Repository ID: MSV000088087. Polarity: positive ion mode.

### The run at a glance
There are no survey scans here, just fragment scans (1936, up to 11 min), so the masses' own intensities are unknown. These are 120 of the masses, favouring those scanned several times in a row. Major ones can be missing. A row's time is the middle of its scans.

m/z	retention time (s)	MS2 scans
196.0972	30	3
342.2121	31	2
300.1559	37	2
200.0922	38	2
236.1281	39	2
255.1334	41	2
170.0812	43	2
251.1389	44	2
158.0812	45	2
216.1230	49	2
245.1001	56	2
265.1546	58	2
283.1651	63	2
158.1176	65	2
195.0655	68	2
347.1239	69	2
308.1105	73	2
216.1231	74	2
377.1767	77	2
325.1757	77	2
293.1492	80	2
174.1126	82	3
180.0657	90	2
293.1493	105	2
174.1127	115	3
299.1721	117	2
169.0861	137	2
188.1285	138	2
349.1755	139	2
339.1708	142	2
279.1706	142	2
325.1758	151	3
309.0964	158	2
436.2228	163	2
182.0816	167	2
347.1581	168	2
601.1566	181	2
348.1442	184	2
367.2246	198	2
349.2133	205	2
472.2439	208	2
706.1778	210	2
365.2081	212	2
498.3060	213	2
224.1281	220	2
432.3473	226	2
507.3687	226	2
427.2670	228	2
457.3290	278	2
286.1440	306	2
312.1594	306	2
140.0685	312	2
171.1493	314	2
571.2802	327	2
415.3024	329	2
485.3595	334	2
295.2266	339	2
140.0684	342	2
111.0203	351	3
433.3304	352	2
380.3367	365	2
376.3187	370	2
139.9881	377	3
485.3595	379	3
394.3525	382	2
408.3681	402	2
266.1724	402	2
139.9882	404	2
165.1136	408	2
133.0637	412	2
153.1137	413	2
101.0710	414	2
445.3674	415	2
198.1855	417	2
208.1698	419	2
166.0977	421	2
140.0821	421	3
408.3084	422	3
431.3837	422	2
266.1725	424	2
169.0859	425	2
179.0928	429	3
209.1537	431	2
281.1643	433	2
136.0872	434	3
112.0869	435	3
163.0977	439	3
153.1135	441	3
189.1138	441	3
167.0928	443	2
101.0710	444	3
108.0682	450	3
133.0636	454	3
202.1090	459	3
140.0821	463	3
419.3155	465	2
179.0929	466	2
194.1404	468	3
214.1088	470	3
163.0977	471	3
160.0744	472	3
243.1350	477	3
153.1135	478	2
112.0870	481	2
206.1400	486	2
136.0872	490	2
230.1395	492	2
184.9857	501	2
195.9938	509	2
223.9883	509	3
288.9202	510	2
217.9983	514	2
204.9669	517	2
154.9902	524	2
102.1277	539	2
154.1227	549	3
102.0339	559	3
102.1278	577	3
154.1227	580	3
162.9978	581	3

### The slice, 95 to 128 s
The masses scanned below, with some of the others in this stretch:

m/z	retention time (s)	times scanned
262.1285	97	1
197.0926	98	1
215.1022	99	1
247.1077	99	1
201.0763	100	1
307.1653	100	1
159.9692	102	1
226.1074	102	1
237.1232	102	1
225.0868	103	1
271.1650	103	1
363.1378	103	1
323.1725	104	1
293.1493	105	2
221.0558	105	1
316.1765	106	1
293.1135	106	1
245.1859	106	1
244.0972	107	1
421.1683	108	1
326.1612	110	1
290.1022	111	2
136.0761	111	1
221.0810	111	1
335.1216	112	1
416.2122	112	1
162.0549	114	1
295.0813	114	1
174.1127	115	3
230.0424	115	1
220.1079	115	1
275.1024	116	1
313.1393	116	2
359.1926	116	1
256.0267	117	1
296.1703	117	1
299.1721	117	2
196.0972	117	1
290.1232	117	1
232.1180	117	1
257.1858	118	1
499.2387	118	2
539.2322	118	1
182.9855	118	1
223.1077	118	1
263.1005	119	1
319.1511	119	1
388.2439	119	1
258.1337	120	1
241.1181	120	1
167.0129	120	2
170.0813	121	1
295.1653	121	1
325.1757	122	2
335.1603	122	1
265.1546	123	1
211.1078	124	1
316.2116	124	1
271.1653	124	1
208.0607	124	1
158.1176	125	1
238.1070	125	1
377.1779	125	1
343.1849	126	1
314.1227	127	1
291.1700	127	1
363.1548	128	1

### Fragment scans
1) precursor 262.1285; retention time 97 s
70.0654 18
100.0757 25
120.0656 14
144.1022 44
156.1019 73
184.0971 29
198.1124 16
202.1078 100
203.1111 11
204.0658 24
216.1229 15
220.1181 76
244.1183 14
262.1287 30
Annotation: C11H20NO6+; most likely C11H19NO6 as [M+H]+. No structure assigned. (p = 0.97).
Peak assignments:
70.0654: C4H8N+
100.0757: C5H10NO+
120.0656: C4H10NO3+
144.1022: C7H14NO2+
156.1019: C8H14NO2+
184.0971: C9H14NO3+ loss of C2H6O3
198.1124: C10H16NO3+ loss of CH2O2 + H2O
202.1078: C9H16NO4+ loss of C2H4O2
216.1229: C10H18NO4+ loss of CH2O2
220.1181: C9H18NO5+ loss of C2H2O
244.1183: C11H18NO5+ loss of H2O
262.1287: C11H20NO6+ (precursor)

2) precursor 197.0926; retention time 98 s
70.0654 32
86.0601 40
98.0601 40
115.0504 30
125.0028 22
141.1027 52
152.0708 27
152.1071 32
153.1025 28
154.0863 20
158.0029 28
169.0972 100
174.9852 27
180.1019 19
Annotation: The ion is C9H13N2O3+. (p = 0.98).
Peak assignments:
70.0654: C4H8N+
86.0601: C4H8NO+
98.0601: C5H8NO+ loss of C4H5NO2
115.0504: C4H7N2O2+ loss of C5H6O
141.1027: C7H13N2O+ loss of C2O2
152.0708: C8H10NO2+ loss of CH3NO
153.1025: C8H13N2O+ loss of CO2
154.0863: C8H12NO2+ loss of HNCO
169.0972: C8H13N2O2+ loss of CO
Structure candidates for C9H14N2O4 [M+H-H2O]+, most likely first:
4-(4,4-dimethyl-2,5-dioxoimidazolidin-1-yl)butanoic acid, CC1(C)NC(=O)N(CCCC(=O)O)C1=O (0.11)
something else (0.89)

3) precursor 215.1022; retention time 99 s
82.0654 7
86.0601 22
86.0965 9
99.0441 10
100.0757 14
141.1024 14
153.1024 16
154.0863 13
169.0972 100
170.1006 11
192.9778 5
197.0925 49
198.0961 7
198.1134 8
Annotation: C9H15N2O4+; most likely C9H14N2O4 as [M+H]+. No structure assigned. (p = 0.95).
Peak assignments:
82.0654: C5H8N+
86.0601: C4H8NO+
86.0965: C5H12N+
99.0441: C5H7O2+
100.0757: C5H10NO+
141.1024: C7H13N2O+ loss of C2H2O3
153.1024: C8H13N2O+ loss of CH2O3
154.0863: C8H12NO2+ loss of CH3NO2
169.0972: C8H13N2O2+ loss of CH2O2
197.0925: C9H13N2O3+ loss of H2O

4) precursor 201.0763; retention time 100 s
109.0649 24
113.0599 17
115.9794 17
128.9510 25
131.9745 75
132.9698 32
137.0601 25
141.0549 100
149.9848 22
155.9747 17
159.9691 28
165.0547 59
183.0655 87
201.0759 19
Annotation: C9H13O5+; most likely C9H12O5 as [M+H]+. No structure assigned. (p = 0.72).
Peak assignments:
109.0649: C7H9O+ loss of C2H4O4
113.0599: C6H9O2+ loss of C3H4O3
137.0601: C8H9O2+ loss of CH2O2 + H2O
141.0549: C7H9O3+ loss of C2H4O2
165.0547: C9H9O3+ loss of 2 H2O
183.0655: C9H11O4+ loss of H2O
201.0759: C9H13O5+ (precursor)

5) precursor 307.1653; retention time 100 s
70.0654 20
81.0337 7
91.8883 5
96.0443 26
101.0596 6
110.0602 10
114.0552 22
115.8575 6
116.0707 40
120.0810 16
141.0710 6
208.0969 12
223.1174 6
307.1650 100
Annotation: C16H23N2O4+; most likely C16H22N2O4 as [M+H]+. No structure assigned. (p = 0.79).
Peak assignments:
70.0654: C4H8N+
81.0337: C5H5O+
96.0443: C5H6NO+
101.0596: C5H9O2+
110.0602: C6H8NO+
114.0552: C5H8NO2+
116.0707: C5H10NO2+
120.0810: C8H10N+
141.0710: C11H9+
208.0969: C11H14NO3+ loss of C5H9NO
307.1650: C16H23N2O4+ (precursor)

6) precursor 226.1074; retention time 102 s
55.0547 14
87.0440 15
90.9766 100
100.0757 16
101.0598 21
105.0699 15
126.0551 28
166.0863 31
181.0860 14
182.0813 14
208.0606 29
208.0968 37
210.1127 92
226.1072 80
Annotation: C11H16NO4+; most likely C11H15NO4 as [M+H]+. No structure assigned. (p = 0.72).
Peak assignments:
55.0547: C4H7+
87.0440: C4H7O2+
100.0757: C5H10NO+
101.0598: C5H9O2+
105.0699: C8H9+
126.0551: C6H8NO2+
166.0863: C9H12NO2+ loss of C2H4O2
181.0860: C10H13O3+ loss of CH3NO
182.0813: C9H12NO3+ loss of C2H4O
208.0968: C11H14NO3+ loss of H2O
226.1072: C11H16NO4+ (precursor)

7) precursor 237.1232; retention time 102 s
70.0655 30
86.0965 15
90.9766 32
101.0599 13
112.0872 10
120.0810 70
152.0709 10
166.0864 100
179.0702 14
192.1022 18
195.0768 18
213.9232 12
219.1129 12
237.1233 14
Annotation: [M+H]+ of C12H16N2O3; a weak lead is Ala-phe, CC(N)C(=O)NC(Cc1ccccc1)C(=O)O or something close to it. (p = 0.58).
Peak assignments:
70.0655: C4H8N+
86.0965: C5H12N+
101.0599: C5H9O2+
120.0810: C8H10N+
152.0709: C8H10NO2+ loss of C4H7NO
166.0864: C9H12NO2+ loss of C3H5NO
179.0702: C10H11O3+ loss of C2H6N2
192.1022: C11H14NO2+ loss of CH3NO
195.0768: C9H11N2O3+ loss of C3H6
219.1129: C12H15N2O2+ loss of H2O
237.1233: C12H17N2O3+ (precursor)
Structure candidates for C12H16N2O3 [M+H]+, most likely first:
Ala-phe, CC(N)C(=O)NC(Cc1ccccc1)C(=O)O (0.43)
something else (0.57)

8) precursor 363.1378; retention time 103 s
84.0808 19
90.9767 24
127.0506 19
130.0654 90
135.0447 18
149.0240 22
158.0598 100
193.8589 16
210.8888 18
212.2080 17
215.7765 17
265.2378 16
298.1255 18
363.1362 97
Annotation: Small ions: 130.0654 C9H8N+, 127.0506 C5H7N2O2+, 84.0808 C5H10N+. Formula: undetermined. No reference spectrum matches.

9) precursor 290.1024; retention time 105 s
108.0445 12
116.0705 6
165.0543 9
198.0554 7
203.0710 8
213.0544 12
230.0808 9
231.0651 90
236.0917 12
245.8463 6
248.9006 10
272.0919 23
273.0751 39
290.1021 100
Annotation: The ion is C15H16NO5+. (p = 1.00).
Peak assignments:
108.0445: C6H6NO+
116.0705: C5H10NO2+
165.0543: C9H9O3+
198.0554: C12H8NO2+ loss of C3H8O3
203.0710: C12H11O3+ loss of C3H5NO2
213.0544: C13H9O3+ loss of C2H7NO2
230.0808: C13H12NO3+ loss of C2H4O2
231.0651: C13H11O4+ loss of C2H5NO
236.0917: C12H14NO4+ loss of C3H2O
272.0919: C15H14NO4+ loss of H2O
273.0751: C15H13O5+ loss of NH3
290.1021: C15H16NO5+ (precursor)

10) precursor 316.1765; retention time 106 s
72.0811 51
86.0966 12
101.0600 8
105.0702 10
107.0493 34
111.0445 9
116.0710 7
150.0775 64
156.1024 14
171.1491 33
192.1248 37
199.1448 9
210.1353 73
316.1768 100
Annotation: Formula candidates: C16H22N5O2+ 0.54. Top candidate: [M+H]+ of C16H21N5O2. If C16H22N5O2+: fragments: 210.1353 C9H16N5O+, 199.1448 C10H19N2O2+, 192.1248 C9H14N5+, 156.1024 C8H14NO2+, 150.0775 C6H8N5+, 116.0710 C5H10NO2+, 111.0445 C6H7O2+, 107.0493 C7H7O+, 105.0702 C8H9+, 101.0600 C5H9O2+, 86.0966 C5H12N+, 72.0811 C4H10N+. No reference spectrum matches.

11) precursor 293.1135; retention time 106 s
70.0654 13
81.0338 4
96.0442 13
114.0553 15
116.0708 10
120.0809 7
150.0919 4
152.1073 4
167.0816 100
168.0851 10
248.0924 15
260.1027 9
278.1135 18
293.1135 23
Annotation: Ion formula probably C14H17N2O5+. (p = 0.51).
Peak assignments:
70.0654: C4H8N+
96.0442: C5H6NO+
114.0553: C5H8NO2+
116.0708: C5H10NO2+
120.0809: C8H10N+
167.0816: C8H11N2O2+
248.0924: C13H14NO4+ loss of CH3NO
293.1135: C14H17N2O5+ (precursor)

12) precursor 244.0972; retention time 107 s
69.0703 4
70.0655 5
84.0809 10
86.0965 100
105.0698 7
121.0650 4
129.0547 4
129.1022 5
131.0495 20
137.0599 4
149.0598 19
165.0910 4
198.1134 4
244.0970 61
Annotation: Ion formula probably C14H14NO3+.

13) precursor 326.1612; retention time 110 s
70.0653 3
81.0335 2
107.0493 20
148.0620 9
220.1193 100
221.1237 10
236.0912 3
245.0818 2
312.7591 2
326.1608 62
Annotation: Ion formula probably C17H20N5O2+. (p = 0.67).
Peak assignments:
107.0493: C7H7O+
148.0620: C6H6N5+
220.1193: C10H14N5O+
326.1608: C17H20N5O2+ (precursor)
Structure candidates for C17H19N5O2 [M+H]+, most likely first:
4-[[[9-(oxan-2-yl)purin-6-yl]amino]methyl]phenol, Oc1ccc(CNc2ncnc3c2ncn3C2CCCCO2)cc1 (0.43)
2-[[[9-(oxan-2-yl)purin-6-yl]amino]methyl]phenol, Oc1ccccc1CNc1ncnc2c1ncn2C1CCCCO1 (0.03)
something else (0.54)

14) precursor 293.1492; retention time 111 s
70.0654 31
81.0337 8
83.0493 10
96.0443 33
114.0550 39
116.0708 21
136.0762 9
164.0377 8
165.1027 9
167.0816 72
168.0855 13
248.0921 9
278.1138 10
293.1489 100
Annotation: Ion formula probably C15H21N2O4+. (p = 0.81).
Peak assignments:
70.0654: C4H8N+
81.0337: C5H5O+
83.0493: C5H7O+
96.0443: C5H6NO+
114.0550: C5H8NO2+
116.0708: C5H10NO2+
136.0762: C8H10NO+
165.1027: C9H13N2O+
167.0816: C8H11N2O2+
248.0921: C13H14NO4+ loss of C2H7N
293.1489: C15H21N2O4+ (precursor)

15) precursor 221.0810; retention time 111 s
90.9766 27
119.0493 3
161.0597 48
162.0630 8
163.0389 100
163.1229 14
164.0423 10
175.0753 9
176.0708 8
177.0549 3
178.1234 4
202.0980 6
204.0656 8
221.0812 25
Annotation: Tentatively hispolon, CC(=O)C=C(O)C=Cc1ccc(O)c(O)c1 (C12H12O4, [M+H]+). (p = 0.65).
Peak assignments:
161.0597: C10H9O2+ loss of C2H4O2
163.0389: C9H7O3+ loss of C3H6O
175.0753: C11H11O2+ loss of CH2O2
221.0812: C12H13O4+ (precursor)
Structure candidates for C12H12O4 [M+H]+, most likely first:
hispolon, CC(=O)C=C(O)C=Cc1ccc(O)c(O)c1 (0.65)
something else (0.35)

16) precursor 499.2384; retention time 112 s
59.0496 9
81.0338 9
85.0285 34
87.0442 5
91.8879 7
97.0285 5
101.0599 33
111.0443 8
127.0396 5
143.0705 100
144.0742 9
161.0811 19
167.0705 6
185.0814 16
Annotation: The ion is C21H39O13+. (p = 0.94).
Peak assignments:
59.0496: C3H7O+
81.0338: C5H5O+
85.0285: C4H5O2+
87.0442: C4H7O2+
97.0285: C5H5O2+
101.0599: C5H9O2+
111.0443: C6H7O2+
127.0396: C6H7O3+
143.0705: C7H11O3+
161.0811: C7H13O4+
167.0705: C9H11O3+
185.0814: C9H13O4+

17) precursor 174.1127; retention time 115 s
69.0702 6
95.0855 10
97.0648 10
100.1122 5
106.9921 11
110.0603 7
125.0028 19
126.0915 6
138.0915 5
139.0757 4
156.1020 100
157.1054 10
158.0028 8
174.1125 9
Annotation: C8H16NO3+; most likely C8H15NO3 as [M+H]+. No structure assigned. (p = 0.78).
Peak assignments:
69.0702: C5H9+
95.0855: C7H11+ loss of CH5NO3
97.0648: C6H9O+ loss of C2H7NO2
100.1122: C6H14N+ loss of C2H2O3
110.0603: C6H8NO+
126.0915: C7H12NO+ loss of CH4O2
138.0915: C8H12NO+ loss of 2 H2O
139.0757: C8H11O2+ loss of H2O + NH3
156.1020: C8H14NO2+ loss of H2O
174.1125: C8H16NO3+ (precursor)
Structure candidates for C8H15NO3 [M+H]+, most likely first:
8-amino-3-oxooctanoic acid, NCCCCCC(=O)CC(=O)O (0.10)
something else (0.90)

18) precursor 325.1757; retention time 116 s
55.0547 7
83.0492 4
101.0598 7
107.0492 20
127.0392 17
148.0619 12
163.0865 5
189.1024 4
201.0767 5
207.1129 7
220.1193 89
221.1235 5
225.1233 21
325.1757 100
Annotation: Ion formula probably C16H25N2O5+. A better scan would help confirm this.

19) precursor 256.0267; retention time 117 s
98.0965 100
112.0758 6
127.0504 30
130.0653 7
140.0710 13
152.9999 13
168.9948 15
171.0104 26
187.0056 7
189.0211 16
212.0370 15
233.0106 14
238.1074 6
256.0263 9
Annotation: Mass differences fit CO2 to 212.0370. Small ions: 130.0653 C9H8N+. Formula: undetermined. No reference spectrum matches.

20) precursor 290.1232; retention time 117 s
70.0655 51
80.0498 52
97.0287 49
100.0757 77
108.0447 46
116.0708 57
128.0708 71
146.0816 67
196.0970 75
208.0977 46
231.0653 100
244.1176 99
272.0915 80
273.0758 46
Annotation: The ion is C12H20NO7+. (p = 1.00).
Peak assignments:
70.0655: C4H8N+
80.0498: C5H6N+
97.0287: C5H5O2+
100.0757: C5H10NO+
108.0447: C6H6NO+
116.0708: C5H10NO2+
128.0708: C6H10NO2+
146.0816: C6H12NO3+
196.0970: C10H14NO3+ loss of C2H6O4
208.0977: C11H14NO3+
244.1176: C11H18NO5+ loss of CH2O2

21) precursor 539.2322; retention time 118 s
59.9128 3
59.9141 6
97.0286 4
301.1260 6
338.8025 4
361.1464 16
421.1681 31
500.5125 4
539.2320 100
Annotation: Ion formula probably C21H40NaO14+. (p = 0.60).
Peak assignments:
97.0286: C5H5O2+
301.1260: C12H22NaO7+
361.1464: C14H26NaO9+
421.1681: C16H30NaO11+
539.2320: C21H40NaO14+ (precursor)

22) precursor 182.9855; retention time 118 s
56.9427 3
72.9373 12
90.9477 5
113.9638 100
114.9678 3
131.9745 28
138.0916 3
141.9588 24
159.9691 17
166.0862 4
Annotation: Likely inorganic or metal-containing ion. (p = 0.80)

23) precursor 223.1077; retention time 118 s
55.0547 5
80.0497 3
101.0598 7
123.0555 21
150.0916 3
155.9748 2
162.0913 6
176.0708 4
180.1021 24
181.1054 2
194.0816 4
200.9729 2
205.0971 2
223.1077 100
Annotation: The ion is C11H15N2O3+. (p = 0.95).
Peak assignments:
55.0547: C4H7+
80.0497: C5H6N+
101.0598: C5H9O2+
123.0555: C6H7N2O+
150.0916: C9H12NO+ loss of C2H3NO2
162.0913: C10H12NO+ loss of CH3NO2
176.0708: C10H10NO2+ loss of CH5NO
180.1021: C10H14NO2+ loss of HNCO
194.0816: C10H12NO3+ loss of CH3N
205.0971: C11H13N2O2+ loss of H2O
223.1077: C11H15N2O3+ (precursor)

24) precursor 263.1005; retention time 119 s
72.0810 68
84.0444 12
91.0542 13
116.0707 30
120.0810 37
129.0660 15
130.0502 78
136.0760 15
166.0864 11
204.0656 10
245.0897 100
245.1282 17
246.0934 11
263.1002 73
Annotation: Ion formula probably C11H16N2NaO4+. This ion alone may not settle the call. (p = 0.83).
Peak assignments:
72.0810: C4H10N+
84.0444: C4H6NO+
91.0542: C7H7+
116.0707: C5H10NO2+
120.0810: C8H10N+
129.0660: C5H9N2O2+
130.0502: C5H8NO3+
136.0760: C8H10NO+
166.0864: C9H12NO2+ loss of C2H4NNaO2
204.0656: C11H10NO3+
245.0897: C11H14N2NaO3+ loss of H2O
263.1002: C11H16N2NaO4+ (precursor)

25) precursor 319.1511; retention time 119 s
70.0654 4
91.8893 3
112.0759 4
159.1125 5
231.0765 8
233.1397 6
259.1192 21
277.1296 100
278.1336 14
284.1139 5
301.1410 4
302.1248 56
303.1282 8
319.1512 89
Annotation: Ion formula probably C14H19N6O3+. (p = 0.77).
Peak assignments:
70.0654: C4H8N+
159.1125: C7H15N2O2+
231.0765: C12H11N2O3+ loss of C2H8N4
233.1397: C12H17N4O+ loss of C2H2N2O2
259.1192: C13H15N4O2+ loss of CH4N2O
277.1296: C13H17N4O3+ loss of CH2N2
284.1139: C14H14N5O2+ loss of H2O + NH3
301.1410: C14H17N6O2+ loss of H2O
302.1248: C14H16N5O3+ loss of NH3
319.1512: C14H19N6O3+ (precursor)

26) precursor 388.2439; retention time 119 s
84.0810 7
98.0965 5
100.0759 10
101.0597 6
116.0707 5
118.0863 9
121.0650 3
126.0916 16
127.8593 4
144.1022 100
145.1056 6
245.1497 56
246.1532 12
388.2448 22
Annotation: Small ions: 144.1022 C7H14NO2+, 126.0916 C7H12NO+, 118.0863 C5H12NO2+, 101.0597 C5H9O2+, 100.0759 C5H10NO+, 84.0810 C5H10N+. Formula candidates: C18H34N3O6+ 0.42. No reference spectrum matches.

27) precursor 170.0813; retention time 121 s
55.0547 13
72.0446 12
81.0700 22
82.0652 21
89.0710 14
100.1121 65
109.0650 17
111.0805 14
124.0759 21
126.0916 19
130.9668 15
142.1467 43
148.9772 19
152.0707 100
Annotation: C8H12NO3+; most likely C8H11NO3 as [M+H]+. No structure assigned. (p = 0.74).
Peak assignments:
55.0547: C4H7+
72.0446: C3H6NO+ loss of C5H6O2
81.0700: C6H9+ loss of C2H3NO3
82.0652: C5H8N+ loss of C3H4O3
109.0650: C7H9O+ loss of CH3NO2
111.0805: C7H11O+ loss of CHNO2
124.0759: C7H10NO+ loss of CH2O2
126.0916: C7H12NO+ loss of CO2
152.0707: C8H10NO2+ loss of H2O

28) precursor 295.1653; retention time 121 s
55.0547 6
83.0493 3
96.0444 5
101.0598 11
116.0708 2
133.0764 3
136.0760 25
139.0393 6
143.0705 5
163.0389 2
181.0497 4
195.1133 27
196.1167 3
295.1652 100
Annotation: The ion is C15H23N2O4+. (p = 0.99).
Peak assignments:
55.0547: C4H7+
83.0493: C5H7O+
96.0444: C5H6NO+
101.0598: C5H9O2+
116.0708: C5H10NO2+
133.0764: C8H9N2+
136.0760: C8H10NO+
139.0393: C7H7O3+
143.0705: C7H11O3+
163.0389: C9H7O3+
181.0497: C9H9O4+
195.1133: C10H15N2O2+
295.1652: C15H23N2O4+ (precursor)

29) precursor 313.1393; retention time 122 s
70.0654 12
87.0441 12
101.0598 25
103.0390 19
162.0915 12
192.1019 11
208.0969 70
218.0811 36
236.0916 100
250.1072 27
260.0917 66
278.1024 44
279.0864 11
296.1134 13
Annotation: C14H21N2O6+; most likely C14H20N2O6 as [M+H]+. No structure assigned. (p = 0.81).
Peak assignments:
70.0654: C4H8N+
87.0441: C4H7O2+
101.0598: C5H9O2+
103.0390: C4H7O3+
162.0915: C10H12NO+
192.1019: C11H14NO2+
208.0969: C11H14NO3+
218.0811: C12H12NO3+
236.0916: C12H14NO4+ loss of C2H7NO2
250.1072: C13H16NO4+ loss of CH5NO2
260.0917: C14H14NO4+ loss of 2 H2O + NH3
278.1024: C14H16NO5+ loss of H2O + NH3
296.1134: C14H18NO6+ loss of NH3

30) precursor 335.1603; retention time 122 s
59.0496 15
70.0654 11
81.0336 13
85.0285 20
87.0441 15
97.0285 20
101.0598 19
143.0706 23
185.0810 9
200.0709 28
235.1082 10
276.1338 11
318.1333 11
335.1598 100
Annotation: Ion formula probably C17H23N2O5+. (p = 0.59).
Peak assignments:
59.0496: C3H7O+
70.0654: C4H8N+
81.0336: C5H5O+
85.0285: C4H5O2+
87.0441: C4H7O2+
97.0285: C5H5O2+
101.0598: C5H9O2+
143.0706: C7H11O3+
185.0810: C9H13O4+
200.0709: C12H10NO2+
235.1082: C12H15N2O3+
318.1333: C17H20NO5+ loss of NH3
335.1598: C17H23N2O5+ (precursor)

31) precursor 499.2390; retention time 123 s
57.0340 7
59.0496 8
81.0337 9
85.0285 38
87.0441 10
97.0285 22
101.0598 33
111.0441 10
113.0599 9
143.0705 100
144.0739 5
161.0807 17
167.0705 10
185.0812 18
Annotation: C21H39O13+; most likely C21H38O13 as [M+H]+. No structure assigned. (p = 0.85).
Peak assignments:
57.0340: C3H5O+
59.0496: C3H7O+
81.0337: C5H5O+
85.0285: C4H5O2+
87.0441: C4H7O2+
97.0285: C5H5O2+
101.0598: C5H9O2+
111.0441: C6H7O2+
113.0599: C6H9O2+
143.0705: C7H11O3+
161.0807: C7H13O4+
167.0705: C9H11O3+
185.0812: C9H13O4+

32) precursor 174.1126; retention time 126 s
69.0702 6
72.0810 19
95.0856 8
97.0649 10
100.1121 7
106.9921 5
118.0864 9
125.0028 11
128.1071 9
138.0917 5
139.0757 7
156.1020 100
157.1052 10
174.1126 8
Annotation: The ion is C8H16NO3+. (p = 1.00).
Peak assignments:
69.0702: C5H9+
72.0810: C4H10N+
95.0856: C7H11+ loss of CH5NO3
97.0649: C6H9O+ loss of C2H7NO2
100.1121: C6H14N+ loss of C2H2O3
118.0864: C5H12NO2+ loss of C3H4O
128.1071: C7H14NO+ loss of CH2O2
138.0917: C8H12NO+ loss of 2 H2O
139.0757: C8H11O2+ loss of H2O + NH3
156.1020: C8H14NO2+ loss of H2O
174.1126: C8H16NO3+ (precursor)

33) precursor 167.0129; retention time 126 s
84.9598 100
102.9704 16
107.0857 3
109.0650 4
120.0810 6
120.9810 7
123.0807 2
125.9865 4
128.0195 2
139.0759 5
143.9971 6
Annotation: Likely inorganic or metal-containing ion. (p = 0.80)

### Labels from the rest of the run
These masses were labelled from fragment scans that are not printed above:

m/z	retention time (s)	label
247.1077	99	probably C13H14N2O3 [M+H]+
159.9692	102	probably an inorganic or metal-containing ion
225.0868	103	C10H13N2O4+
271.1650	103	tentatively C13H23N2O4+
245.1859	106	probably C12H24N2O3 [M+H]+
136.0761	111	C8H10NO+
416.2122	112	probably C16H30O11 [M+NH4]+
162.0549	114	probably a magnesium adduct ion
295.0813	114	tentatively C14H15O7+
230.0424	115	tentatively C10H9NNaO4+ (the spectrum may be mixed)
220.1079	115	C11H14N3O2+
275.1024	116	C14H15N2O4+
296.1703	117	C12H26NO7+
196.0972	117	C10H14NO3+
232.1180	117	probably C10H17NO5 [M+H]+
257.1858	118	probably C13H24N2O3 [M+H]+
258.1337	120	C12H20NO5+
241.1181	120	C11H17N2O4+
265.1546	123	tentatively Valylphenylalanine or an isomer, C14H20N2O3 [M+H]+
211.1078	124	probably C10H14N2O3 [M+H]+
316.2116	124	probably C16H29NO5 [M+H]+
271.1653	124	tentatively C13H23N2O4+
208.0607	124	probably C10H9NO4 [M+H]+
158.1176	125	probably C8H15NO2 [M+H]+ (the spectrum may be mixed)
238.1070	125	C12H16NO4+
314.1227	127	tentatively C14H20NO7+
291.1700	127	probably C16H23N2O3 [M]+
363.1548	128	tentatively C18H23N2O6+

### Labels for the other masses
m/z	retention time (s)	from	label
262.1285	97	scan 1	probably C11H19NO6 [M+H]+
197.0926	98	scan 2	C9H13N2O3+
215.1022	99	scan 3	probably C9H14N2O4 [M+H]+
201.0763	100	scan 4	probably C9H12O5 [M+H]+
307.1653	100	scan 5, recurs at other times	probably C16H22N2O4 [M+H]+ (perhaps background, or a peak's tail)
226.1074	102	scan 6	probably C11H15NO4 [M+H]+
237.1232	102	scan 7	tentatively Ala-phe or an isomer, C12H16N2O3 [M+H]+
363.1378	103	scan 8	not assigned
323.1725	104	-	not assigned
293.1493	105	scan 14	tentatively C15H21N2O4+
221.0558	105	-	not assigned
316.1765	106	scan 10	not assigned
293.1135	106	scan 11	tentatively C14H17N2O5+
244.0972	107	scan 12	tentatively C14H14NO3+
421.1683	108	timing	probably [M+Na]+ of the molecule that gives 416.2122 (C16H30O11)
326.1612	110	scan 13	tentatively C17H20N5O2+
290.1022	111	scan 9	C15H16NO5+
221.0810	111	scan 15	tentatively hispolon, C12H12O4 [M+H]+
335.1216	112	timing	probably [M+Na]+ of the molecule that gives 313.1393 (C14H20N2O6)
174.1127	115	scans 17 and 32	probably C8H15NO3 [M+H]+
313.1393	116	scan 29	probably C14H20N2O6 [M+H]+
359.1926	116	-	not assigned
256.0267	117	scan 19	not assigned
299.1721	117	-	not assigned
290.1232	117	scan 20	C12H20NO7+
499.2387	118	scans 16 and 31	probably C21H38O13 [M+H]+
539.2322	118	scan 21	tentatively C21H40NaO14+
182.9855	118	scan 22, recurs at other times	probably an inorganic or metal-containing ion (perhaps background, or a peak's tail)
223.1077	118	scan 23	C11H15N2O3+
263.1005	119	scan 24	tentatively C11H16N2NaO4+
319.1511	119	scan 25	tentatively C14H19N6O3+
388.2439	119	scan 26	not assigned
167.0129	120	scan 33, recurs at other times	probably an inorganic or metal-containing ion (perhaps background, or a peak's tail)
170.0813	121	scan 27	probably C8H11NO3 [M+H]+
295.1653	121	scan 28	C15H23N2O4+
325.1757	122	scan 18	tentatively C16H25N2O5+
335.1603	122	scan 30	tentatively C17H23N2O5+
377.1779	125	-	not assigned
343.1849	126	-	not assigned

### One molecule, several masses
- At 112 s, 2 masses probably come from one molecule, C16H30O11: 416.2122 [M+NH4]+ and 421.1683 [M+Na]+.
- At 116 s, 2 masses probably come from one molecule, C14H20N2O6: 313.1393 [M+H]+ and 335.1216 [M+Na]+.